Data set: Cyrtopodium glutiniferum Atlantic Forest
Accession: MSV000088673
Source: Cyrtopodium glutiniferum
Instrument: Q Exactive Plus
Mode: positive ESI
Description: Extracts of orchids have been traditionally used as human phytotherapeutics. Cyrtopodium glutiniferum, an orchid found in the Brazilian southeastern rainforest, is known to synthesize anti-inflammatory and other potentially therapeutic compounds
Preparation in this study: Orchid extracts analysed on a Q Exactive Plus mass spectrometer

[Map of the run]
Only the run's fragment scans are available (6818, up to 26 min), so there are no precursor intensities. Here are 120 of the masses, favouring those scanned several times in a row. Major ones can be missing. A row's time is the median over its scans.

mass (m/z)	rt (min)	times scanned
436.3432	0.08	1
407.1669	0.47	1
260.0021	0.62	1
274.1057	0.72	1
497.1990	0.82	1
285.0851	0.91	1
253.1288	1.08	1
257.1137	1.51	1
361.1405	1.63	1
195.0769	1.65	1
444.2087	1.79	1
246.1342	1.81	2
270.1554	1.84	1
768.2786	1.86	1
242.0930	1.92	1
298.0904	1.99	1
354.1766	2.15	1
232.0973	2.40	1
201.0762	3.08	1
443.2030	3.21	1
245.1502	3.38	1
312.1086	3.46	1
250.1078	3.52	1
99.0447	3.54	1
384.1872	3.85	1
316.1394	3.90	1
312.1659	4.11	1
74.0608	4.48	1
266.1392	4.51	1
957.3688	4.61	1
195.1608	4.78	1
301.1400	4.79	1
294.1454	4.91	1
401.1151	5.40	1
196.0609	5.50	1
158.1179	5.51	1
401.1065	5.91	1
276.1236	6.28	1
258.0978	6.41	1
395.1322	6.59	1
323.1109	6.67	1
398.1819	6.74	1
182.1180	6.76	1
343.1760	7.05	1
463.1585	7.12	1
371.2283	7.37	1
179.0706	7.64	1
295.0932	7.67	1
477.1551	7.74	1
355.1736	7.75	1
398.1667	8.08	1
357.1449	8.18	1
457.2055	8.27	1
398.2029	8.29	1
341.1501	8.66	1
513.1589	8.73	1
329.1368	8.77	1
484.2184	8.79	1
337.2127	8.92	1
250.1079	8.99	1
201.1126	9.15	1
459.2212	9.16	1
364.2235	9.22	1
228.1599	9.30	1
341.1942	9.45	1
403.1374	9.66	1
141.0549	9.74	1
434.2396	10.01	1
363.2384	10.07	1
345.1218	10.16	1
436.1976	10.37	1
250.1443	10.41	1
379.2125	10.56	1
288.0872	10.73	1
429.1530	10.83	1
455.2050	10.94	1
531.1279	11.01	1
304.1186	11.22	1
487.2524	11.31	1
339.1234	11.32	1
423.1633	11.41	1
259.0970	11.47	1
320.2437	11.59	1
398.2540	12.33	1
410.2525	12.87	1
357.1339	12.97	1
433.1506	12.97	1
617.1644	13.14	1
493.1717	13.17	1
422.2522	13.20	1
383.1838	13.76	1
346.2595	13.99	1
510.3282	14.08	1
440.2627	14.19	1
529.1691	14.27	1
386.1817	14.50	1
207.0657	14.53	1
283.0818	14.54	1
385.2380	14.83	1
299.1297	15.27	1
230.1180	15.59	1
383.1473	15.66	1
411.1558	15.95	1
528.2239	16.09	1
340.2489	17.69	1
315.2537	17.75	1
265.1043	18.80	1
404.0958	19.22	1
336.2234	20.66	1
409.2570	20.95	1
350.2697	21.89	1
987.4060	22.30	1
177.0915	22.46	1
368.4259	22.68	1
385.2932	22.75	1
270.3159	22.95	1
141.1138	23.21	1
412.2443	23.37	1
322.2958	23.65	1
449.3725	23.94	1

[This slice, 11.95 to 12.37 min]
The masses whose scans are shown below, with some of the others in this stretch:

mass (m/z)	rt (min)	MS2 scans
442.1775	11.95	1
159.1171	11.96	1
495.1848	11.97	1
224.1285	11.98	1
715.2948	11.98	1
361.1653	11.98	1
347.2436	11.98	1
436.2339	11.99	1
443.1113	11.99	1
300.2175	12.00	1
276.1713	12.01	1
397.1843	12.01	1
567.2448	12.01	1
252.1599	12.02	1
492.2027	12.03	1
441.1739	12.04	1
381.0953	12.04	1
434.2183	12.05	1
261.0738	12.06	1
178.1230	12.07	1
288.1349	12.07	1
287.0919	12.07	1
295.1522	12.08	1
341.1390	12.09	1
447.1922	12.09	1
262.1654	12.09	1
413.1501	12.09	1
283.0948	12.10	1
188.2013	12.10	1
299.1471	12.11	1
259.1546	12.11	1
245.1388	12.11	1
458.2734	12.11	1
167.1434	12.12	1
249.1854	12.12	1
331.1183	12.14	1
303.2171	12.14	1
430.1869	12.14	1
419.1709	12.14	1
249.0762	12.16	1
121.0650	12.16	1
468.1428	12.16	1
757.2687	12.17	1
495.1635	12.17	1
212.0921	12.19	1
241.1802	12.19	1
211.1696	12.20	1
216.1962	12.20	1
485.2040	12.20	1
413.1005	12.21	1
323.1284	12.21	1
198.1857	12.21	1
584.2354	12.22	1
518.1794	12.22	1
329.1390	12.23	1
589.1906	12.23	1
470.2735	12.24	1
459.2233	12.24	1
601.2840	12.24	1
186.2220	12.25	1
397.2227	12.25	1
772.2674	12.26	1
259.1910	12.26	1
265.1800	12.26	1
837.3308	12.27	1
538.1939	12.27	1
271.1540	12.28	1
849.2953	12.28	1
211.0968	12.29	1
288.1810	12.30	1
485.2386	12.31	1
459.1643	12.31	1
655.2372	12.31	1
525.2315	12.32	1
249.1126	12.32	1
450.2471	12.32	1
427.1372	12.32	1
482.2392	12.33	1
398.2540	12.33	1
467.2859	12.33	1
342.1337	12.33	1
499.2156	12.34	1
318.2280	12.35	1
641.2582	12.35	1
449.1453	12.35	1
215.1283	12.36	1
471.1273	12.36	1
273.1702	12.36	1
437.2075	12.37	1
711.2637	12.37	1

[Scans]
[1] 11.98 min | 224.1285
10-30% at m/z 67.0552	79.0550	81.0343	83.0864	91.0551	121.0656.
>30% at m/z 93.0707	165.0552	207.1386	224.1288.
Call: Ion formula probably C12H18NO3+.
Peak assignments: 67.0552 C5H7+ (loss of C7H11NO3) | 79.0550 C6H7+ (loss of C6H11NO3) | 81.0343 C5H5O+ (loss of C7H13NO2) | 83.0864 C6H11+ (loss of C6H7NO3) | 91.0551 C7H7+ (loss of C5H11NO3) | 93.0707 C7H9+ (loss of C5H9NO3) | 121.0656 C8H9O+ (loss of C4H9NO2) | 165.0552 C9H9O3+ (loss of C3H9N) | 224.1288 precursor

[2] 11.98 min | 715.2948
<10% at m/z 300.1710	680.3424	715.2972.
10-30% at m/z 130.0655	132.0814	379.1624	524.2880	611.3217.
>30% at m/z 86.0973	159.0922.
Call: Fragments with one fitting formula: 159.0922 C10H11N2+, 132.0814 C9H10N+, 130.0655 C9H8N+, 86.0973 C5H12N+. Often a marker: 159.0922 (tryptophan immonium), 130.0655 (indole methylene), 86.0973 (leucine or isoleucine immonium); isomers are possible.

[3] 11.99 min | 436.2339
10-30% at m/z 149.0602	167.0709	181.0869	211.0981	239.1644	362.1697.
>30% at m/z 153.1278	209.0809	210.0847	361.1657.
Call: Ion formula probably C23H34NO7+.
Peak assignments: 149.0602 C9H9O2+ | 153.1278 C10H17O+ | 167.0709 C9H11O3+ | 181.0869 C10H13O3+ | 211.0981 C11H15O4+ | 361.1657 C20H25O6+ (loss of C3H9NO)

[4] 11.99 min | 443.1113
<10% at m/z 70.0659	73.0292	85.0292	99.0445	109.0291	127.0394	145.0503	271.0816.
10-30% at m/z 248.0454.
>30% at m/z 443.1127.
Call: Fragments with one fitting formula: 145.0503 C6H9O4+, 127.0394 C6H7O3+, 109.0291 C6H5O2+, 99.0445 C5H7O2+, 85.0292 C4H5O2+, 73.0292 C3H5O2+, 70.0659 C4H8N+. Often a marker: 70.0659 (proline immonium); isomers are possible.

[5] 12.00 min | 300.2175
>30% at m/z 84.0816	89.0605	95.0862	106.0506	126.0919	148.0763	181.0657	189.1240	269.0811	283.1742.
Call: Ion formula probably C16H30NO4+.
Peak assignments: 95.0862 C7H11+

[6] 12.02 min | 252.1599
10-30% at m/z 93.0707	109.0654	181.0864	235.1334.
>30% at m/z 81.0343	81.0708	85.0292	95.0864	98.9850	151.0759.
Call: Composition C14H22NO3+; not identified further.
Peak assignments: 81.0343 C5H5O+ (loss of C9H17NO2) | 81.0708 C6H9+ (loss of C8H13NO3) | 85.0292 C4H5O2+ (loss of C10H17NO) | 93.0707 C7H9+ (loss of C7H13NO3) | 95.0864 C7H11+ (loss of C7H11NO3) | 109.0654 C7H9O+ (loss of C7H13NO2) | 151.0759 C9H11O2+ (loss of C5H11NO) | 181.0864 C10H13O3+ (loss of C4H9N) | 235.1334 C14H19O3+ (loss of NH3)

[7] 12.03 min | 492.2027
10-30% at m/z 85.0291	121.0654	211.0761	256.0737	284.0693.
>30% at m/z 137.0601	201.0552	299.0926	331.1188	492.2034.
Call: Ion formula probably C28H30NO7+.
Peak assignments: 85.0291 C4H5O2+ | 121.0654 C8H9O+ | 137.0601 C8H9O2+ | 201.0552 C12H9O3+ | 211.0761 C14H11O2+ | 256.0737 C15H12O4+• | 284.0693 C16H12O5+• | 299.0926 C17H15O5+ (loss of C11H15NO2) | 331.1188 C18H19O6+ (loss of C10H11NO) | 492.2034 precursor

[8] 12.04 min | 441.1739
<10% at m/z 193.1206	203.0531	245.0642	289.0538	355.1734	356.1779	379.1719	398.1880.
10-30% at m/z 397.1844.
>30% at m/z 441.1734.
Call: C19H30NaO10+; most likely C19H30O10 as [M+Na]+. No structure assigned.
Peak assignments: 193.1206 C10H18NaO2+ | 203.0531 C6H12NaO6+ | 245.0642 C8H14NaO7+ (loss of C11H16O3) | 289.0538 C9H14NaO9+ (loss of C10H16O) | 397.1844 C18H30NaO8+ (loss of CO2) | 441.1734 precursor

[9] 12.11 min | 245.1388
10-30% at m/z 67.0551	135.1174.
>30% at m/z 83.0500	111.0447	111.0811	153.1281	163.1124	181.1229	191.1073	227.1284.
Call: C12H21O5+; most likely C12H20O5 as [M+H]+. No structure assigned.
Ranked candidates for C12H20O5 [M+H]+: 4-Oxododecanedioic acid, O=C(O)CCCCCCCC(=O)CCC(=O)O (0.18) | other (0.82)
Peak assignments: 67.0551 C5H7+ (loss of C7H14O5) | 83.0500 C5H7O+ (loss of C7H14O4) | 111.0447 C6H7O2+ (loss of C6H14O3) | 111.0811 C7H11O+ (loss of C5H10O4) | 135.1174 C10H15+ (loss of C2H6O5) | 153.1281 C10H17O+ (loss of C2H4O4) | 163.1124 C11H15O+ | 181.1229 C11H17O2+ (loss of CH2O2 + H2O) | 191.1073 C12H15O2+ (loss of 3 H2O) | 227.1284 C12H19O4+ (loss of H2O)

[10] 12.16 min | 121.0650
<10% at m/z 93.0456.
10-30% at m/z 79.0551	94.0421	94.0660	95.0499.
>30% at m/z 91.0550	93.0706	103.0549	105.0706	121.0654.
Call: Composition C8H9O+; not identified further.
Peak assignments: 79.0551 C6H7+ (loss of C2H2O) | 91.0550 C7H7+ (loss of CH2O) | 93.0706 C7H9+ (loss of CO) | 94.0421 C6H6O+• | 95.0499 C6H7O+ (loss of C2H2) | 103.0549 C8H7+ (loss of H2O) | 121.0654 precursor

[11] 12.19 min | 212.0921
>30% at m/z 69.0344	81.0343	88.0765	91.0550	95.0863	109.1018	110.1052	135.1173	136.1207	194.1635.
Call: Composition C10H14NO4+; not identified further.
Peak assignments: 69.0344 C4H5O+ (loss of C6H9NO3) | 81.0343 C5H5O+ (loss of C5H9NO3) | 91.0550 C7H7+ (loss of C3H7NO4) | 95.0863 C7H11+ (loss of C3H3NO4) | 109.1018 C8H13+ (loss of C2HNO4)

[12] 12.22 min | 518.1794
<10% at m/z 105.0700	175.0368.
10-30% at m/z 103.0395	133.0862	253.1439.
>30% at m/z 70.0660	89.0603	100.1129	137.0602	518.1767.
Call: Fragments with one fitting formula: 133.0862 C6H13O3+, 105.0700 C8H9+, 103.0395 C4H7O3+, 100.1129 C6H14N+, 89.0603 C4H9O2+. Often a marker: 133.0862 (polyethylene glycol unit), 89.0603 (polyethylene glycol unit); isomers are possible.

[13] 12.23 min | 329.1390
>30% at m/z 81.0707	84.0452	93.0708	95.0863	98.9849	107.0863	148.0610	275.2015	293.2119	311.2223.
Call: Ion formula probably C19H21O5+. Another ion of the same compound would help confirm this.
Peak assignments: 81.0707 C6H9+ | 93.0708 C7H9+ | 95.0863 C7H11+ | 107.0863 C8H11+

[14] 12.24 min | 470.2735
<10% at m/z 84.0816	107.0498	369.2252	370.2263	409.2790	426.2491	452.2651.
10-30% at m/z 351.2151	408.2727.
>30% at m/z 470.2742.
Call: C22H41NNaO8+; most likely C22H41NO8 as [M+Na]+. No structure assigned.

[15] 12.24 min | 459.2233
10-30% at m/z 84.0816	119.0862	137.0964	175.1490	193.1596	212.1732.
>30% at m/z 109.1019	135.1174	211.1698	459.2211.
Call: Mass differences fit C12H20O10 to 135.1174. Fragments with one fitting formula: 137.0964 C9H13O+, 135.1174 C10H15+, 119.0862 C9H11+, 109.1019 C8H13+, 84.0816 C5H10N+. Often a marker: 84.0816 (lysine or pipecolate immonium); isomers are possible.

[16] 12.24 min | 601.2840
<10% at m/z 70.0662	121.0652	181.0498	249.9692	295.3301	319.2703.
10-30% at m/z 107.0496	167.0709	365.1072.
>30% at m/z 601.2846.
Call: Fragments with one fitting formula: 121.0652 C8H9O+, 107.0496 C7H7O+.

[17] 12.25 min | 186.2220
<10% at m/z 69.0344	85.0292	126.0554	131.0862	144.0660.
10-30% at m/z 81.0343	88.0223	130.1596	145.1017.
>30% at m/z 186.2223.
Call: Ion formula probably C12H28N+.

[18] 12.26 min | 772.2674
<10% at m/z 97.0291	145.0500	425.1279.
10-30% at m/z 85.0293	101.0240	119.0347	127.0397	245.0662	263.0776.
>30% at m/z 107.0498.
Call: C34H46NO19+; most likely C34H42O19 as [M+NH4]+. No structure assigned.
Peak assignments: 85.0293 C4H5O2+ | 97.0291 C5H5O2+ | 101.0240 C4H5O3+ | 107.0498 C7H7O+ | 119.0347 C4H7O4+ | 127.0397 C6H7O3+ | 145.0500 C6H9O4+ | 245.0662 C10H13O7+ | 263.0776 C10H15O8+

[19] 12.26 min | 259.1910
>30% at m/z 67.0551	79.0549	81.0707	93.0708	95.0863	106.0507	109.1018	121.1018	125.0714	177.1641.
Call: Ion formula probably C14H27O4+.
Peak assignments: 67.0551 C5H7+ (loss of C9H20O4) | 79.0549 C6H7+ | 81.0707 C6H9+ (loss of C8H18O4) | 93.0708 C7H9+ | 95.0863 C7H11+ (loss of C7H16O4) | 109.1018 C8H13+ (loss of C6H14O4) | 121.1018 C9H13+ | 177.1641 C13H21+

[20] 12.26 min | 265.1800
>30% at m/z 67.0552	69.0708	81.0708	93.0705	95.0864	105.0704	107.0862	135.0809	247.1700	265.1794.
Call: Mass differences fit H2O to 247.1700. Fragments with one fitting formula: 135.0809 C9H11O+, 107.0862 C8H11+, 105.0704 C8H9+, 95.0864 C7H11+, 93.0705 C7H9+, 81.0708 C6H9+.

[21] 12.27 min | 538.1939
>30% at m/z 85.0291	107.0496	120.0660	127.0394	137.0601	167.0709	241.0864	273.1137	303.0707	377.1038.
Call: Ion formula probably C25H32NO12+.
Peak assignments: 85.0291 C4H5O2+ | 107.0496 C7H7O+ | 127.0394 C6H7O3+ | 137.0601 C8H9O2+ | 167.0709 C9H11O3+ | 241.0864 C15H13O3+ | 273.1137 C16H17O4+ | 377.1038 C22H17O6+

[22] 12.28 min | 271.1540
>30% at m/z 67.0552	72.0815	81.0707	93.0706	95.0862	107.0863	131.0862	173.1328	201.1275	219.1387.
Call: Fragments with one fitting formula: 131.0862 C10H11+, 107.0863 C8H11+, 95.0862 C7H11+, 93.0706 C7H9+, 81.0707 C6H9+, 72.0815 C4H10N+.

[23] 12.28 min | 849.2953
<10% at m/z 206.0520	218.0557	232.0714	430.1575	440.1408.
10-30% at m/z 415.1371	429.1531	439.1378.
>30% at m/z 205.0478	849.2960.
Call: C42H50NaO17+; most likely C42H50O17 as [M+Na]+. No structure assigned.
Peak assignments: 205.0478 C9H10NaO4+ | 218.0557 C10H11NaO4+• | 232.0714 C11H13NaO4+• | 429.1531 C21H26NaO8+ | 439.1378 C22H24NaO8+ | 849.2960 precursor

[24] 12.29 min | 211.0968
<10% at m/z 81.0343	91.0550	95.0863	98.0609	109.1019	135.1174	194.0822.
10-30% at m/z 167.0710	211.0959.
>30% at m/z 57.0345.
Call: Composition C11H15O4+; not identified further.
Peak assignments: 57.0345 C3H5O+ (loss of C8H10O3) | 81.0343 C5H5O+ (loss of C6H10O3) | 91.0550 C7H7+ (loss of C4H8O4) | 95.0863 C7H11+ (loss of C4H4O4) | 109.1019 C8H13+ (loss of C3H2O4) | 167.0710 C9H11O3+ (loss of C2H4O) | 211.0959 precursor

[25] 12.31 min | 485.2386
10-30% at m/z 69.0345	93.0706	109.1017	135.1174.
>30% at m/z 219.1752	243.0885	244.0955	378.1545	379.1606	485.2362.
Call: Fragments with one fitting formula: 135.1174 C10H15+, 109.1017 C8H13+, 93.0706 C7H9+.

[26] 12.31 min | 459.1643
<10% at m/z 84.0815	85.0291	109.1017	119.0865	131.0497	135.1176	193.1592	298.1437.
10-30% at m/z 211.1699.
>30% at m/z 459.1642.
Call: Fragments with one fitting formula: 135.1176 C10H15+, 119.0865 C9H11+, 109.1017 C8H13+, 85.0291 C4H5O2+, 84.0815 C5H10N+. Often a marker: 84.0815 (lysine or pipecolate immonium); isomers are possible.

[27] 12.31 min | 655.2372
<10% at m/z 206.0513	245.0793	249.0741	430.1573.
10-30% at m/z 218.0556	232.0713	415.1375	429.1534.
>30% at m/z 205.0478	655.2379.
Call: C32H40NaO13+; most likely C32H40O13 as [M+Na]+. No structure assigned.
Ranked candidates for C32H40O13 [M+Na]+: COc1cc(C(O)C(CO)Oc2c(OC)cc(C(O)C(CO)Oc3c(OC)cc(C=CCO)cc3OC)cc2OC)ccc1O (in silico) (0.08) | COc1cc(C(O)C(CO)Oc2c(OC)cc(C=CCO)cc2OC)ccc1OC(CO)C(O)c1cc(OC)c(O)c(OC)c1 (in silico) (0.03) | other (0.89)
Peak assignments: 205.0478 C9H10NaO4+ | 218.0556 C10H11NaO4+• | 232.0713 C11H13NaO4+• | 245.0793 C12H14NaO4+ | 249.0741 C11H14NaO5+ | 415.1375 C20H24NaO8+ | 429.1534 C21H26NaO8+ | 655.2379 precursor

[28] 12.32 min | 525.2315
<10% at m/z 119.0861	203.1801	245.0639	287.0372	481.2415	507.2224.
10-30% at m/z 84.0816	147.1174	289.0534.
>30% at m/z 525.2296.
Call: Mass differences fit H2O to 507.2224. Fragments with one fitting formula: 147.1174 C11H15+, 119.0861 C9H11+, 84.0816 C5H10N+. Often a marker: 84.0816 (lysine or pipecolate immonium); isomers are possible.

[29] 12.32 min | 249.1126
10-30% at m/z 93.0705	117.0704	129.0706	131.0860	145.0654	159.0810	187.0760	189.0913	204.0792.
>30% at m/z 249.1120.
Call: Composition C14H17O4+; not identified further.
Peak assignments: 93.0705 C7H9+ (loss of C7H8O4) | 117.0704 C9H9+ (loss of C5H8O4) | 129.0706 C10H9+ (loss of C4H8O4) | 131.0860 C10H11+ (loss of C4H6O4) | 145.0654 C10H9O+ (loss of C4H8O3) | 159.0810 C11H11O+ (loss of C3H6O3) | 187.0760 C12H11O2+ (loss of C2H6O2) | 189.0913 C12H13O2+ (loss of C2H4O2) | 204.0792 C12H12O3+• | 249.1120 precursor

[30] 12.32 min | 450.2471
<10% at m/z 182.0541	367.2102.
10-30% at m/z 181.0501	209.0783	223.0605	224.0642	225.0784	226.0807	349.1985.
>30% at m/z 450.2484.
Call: Ion formula probably C22H37NNaO7+. Another ion of the same compound would help confirm this.
Peak assignments: 181.0501 C9H9O4+ | 223.0605 C11H11O5+ | 367.2102 C18H32NaO6+ (loss of C4H5NO) | 450.2484 precursor

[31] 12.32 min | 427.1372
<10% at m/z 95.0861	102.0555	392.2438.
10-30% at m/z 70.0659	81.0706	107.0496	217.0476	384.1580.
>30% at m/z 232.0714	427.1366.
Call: Fragments with one fitting formula: 107.0496 C7H7O+, 102.0555 C4H8NO2+, 95.0861 C7H11+, 81.0706 C6H9+, 70.0659 C4H8N+. Often a marker: 70.0659 (proline immonium); isomers are possible.

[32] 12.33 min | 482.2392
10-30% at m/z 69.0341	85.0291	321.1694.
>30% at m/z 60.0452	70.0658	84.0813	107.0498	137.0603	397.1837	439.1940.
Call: Fragments with one fitting formula: 107.0498 C7H7O+, 85.0291 C4H5O2+, 84.0813 C5H10N+, 70.0658 C4H8N+, 69.0341 C4H5O+. Often a marker: 84.0813 (lysine or pipecolate immonium), 70.0658 (proline immonium); isomers are possible.

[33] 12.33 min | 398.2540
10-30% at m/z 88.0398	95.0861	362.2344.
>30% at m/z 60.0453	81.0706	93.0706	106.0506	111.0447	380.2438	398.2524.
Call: Mass differences fit H2O to 380.2438, 2 H2O to 362.2344. Fragments with one fitting formula: 111.0447 C6H7O2+, 106.0506 C3H8NO3+, 95.0861 C7H11+, 93.0706 C7H9+, 88.0398 C3H6NO2+, 81.0706 C6H9+.

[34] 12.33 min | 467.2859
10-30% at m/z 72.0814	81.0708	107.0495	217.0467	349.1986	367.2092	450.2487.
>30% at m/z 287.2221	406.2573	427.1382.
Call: Mass differences fit C6H12O6 to 287.2221. Fragments with one fitting formula: 107.0495 C7H7O+, 81.0708 C6H9+, 72.0814 C4H10N+.

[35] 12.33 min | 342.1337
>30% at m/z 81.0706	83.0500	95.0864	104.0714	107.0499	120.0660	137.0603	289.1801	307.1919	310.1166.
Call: Ranked ion formulas (unconfirmed): C19H20NO5+, score 0.49. Fragments with one fitting formula: 120.0660 C4H10NO3+, 107.0499 C7H7O+, 104.0714 C4H10NO2+, 95.0864 C7H11+, 83.0500 C5H7O+, 81.0706 C6H9+.

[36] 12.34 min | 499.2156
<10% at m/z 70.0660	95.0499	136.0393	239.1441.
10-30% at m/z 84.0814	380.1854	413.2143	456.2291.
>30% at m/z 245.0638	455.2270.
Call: Mass differences fit CO2 to 455.2270. Fragments with one fitting formula: 95.0499 C6H7O+, 84.0814 C5H10N+, 70.0660 C4H8N+. Often a marker: 84.0814 (lysine or pipecolate immonium); isomers are possible.

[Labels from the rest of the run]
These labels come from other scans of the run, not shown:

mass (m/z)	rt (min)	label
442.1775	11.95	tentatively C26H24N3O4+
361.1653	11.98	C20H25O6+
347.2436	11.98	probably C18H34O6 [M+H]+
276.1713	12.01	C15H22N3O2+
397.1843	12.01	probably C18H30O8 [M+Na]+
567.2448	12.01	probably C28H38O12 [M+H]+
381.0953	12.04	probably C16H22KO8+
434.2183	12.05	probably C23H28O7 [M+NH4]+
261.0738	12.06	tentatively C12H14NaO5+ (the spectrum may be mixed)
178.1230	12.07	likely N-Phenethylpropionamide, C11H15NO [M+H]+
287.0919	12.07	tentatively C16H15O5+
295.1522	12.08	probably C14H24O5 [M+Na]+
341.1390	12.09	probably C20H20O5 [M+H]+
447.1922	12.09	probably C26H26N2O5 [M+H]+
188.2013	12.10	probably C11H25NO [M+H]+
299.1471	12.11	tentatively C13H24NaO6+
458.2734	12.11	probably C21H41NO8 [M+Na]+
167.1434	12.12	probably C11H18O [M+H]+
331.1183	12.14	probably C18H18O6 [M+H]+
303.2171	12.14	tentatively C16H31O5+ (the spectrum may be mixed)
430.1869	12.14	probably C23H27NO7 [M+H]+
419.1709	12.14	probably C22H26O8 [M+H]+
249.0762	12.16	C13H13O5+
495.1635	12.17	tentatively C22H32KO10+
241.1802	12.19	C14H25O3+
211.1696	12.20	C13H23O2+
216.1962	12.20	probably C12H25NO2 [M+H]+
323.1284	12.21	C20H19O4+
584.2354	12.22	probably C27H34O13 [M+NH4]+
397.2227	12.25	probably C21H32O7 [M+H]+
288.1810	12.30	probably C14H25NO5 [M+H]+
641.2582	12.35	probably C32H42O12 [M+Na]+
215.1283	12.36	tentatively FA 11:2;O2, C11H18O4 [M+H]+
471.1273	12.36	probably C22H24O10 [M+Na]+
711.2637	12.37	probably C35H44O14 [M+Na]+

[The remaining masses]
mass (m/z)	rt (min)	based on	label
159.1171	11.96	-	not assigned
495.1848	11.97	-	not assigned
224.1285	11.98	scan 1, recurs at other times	tentatively C12H18NO3+ (perhaps background, or a peak's tail)
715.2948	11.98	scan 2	not assigned
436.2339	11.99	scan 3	tentatively C23H34NO7+
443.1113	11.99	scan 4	not assigned
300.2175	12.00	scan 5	tentatively C16H30NO4+
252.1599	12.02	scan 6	C14H22NO3+
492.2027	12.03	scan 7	tentatively C28H30NO7+
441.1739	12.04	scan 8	probably C19H30O10 [M+Na]+
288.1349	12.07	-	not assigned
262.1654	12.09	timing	probably [M+NH4]+ of the molecule that gives 245.1388 (C12H20O5)
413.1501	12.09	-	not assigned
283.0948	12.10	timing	probably [M+K]+ of the molecule that gives 245.1388 (C12H20O5)
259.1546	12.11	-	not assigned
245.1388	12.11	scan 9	probably C12H20O5 [M+H]+
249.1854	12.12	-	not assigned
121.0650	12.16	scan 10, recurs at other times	C8H9O+ (perhaps background, or a peak's tail)
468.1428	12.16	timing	probably [M+K]+ of the molecule that gives 430.1869 (C23H27NO7)
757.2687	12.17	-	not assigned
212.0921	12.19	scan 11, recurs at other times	C10H14NO4+ (perhaps background, or a peak's tail)
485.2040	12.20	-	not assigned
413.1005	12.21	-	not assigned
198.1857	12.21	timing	probably [M+H-H2O]+ of the molecule that gives 216.1962 (C12H25NO2)
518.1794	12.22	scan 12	not assigned
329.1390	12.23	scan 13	tentatively C19H21O5+
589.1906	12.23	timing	probably [M+Na]+ of the molecule that gives 584.2354 (C27H34O13)
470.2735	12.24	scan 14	probably C22H41NO8 [M+Na]+
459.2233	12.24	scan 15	not assigned
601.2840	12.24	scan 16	not assigned
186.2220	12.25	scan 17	tentatively C12H28N+
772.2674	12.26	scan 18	probably C34H42O19 [M+NH4]+
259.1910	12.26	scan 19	tentatively C14H27O4+
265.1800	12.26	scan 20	not assigned
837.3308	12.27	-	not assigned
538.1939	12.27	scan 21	tentatively C25H32NO12+
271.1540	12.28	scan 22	not assigned
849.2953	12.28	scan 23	probably C42H50O17 [M+Na]+
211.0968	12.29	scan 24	C11H15O4+
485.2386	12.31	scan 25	not assigned
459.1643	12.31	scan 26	not assigned
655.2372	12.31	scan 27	probably C32H40O13 [M+Na]+
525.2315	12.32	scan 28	not assigned
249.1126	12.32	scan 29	C14H17O4+
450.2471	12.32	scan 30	tentatively C22H37NNaO7+
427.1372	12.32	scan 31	not assigned
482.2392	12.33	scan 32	not assigned
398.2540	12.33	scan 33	not assigned
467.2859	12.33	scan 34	not assigned
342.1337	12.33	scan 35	not assigned
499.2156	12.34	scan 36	not assigned
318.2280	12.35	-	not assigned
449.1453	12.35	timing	probably [M+H]+ of the molecule that gives 471.1273 (C22H24O10)
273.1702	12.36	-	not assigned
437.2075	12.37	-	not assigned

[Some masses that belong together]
- At 12.11 min, 3 masses probably come from one molecule, C12H20O5: 245.1388 [M+H]+, 262.1654 [M+NH4]+ and 283.0948 [M+K]+.
- At 12.14 min, 2 masses probably come from one molecule, C23H27NO7: 430.1869 [M+H]+ and 468.1428 [M+K]+.
- At 12.20 min, 2 masses probably come from one molecule, C12H25NO2: 216.1962 [M+H]+ and 198.1857 [M+H-H2O]+.
- At 12.22 min, 2 masses probably come from one molecule, C27H34O13: 584.2354 [M+NH4]+ and 589.1906 [M+Na]+.
- At 12.36 min, 2 masses probably come from one molecule, C22H24O10: 471.1273 [M+Na]+ and 449.1453 [M+H]+.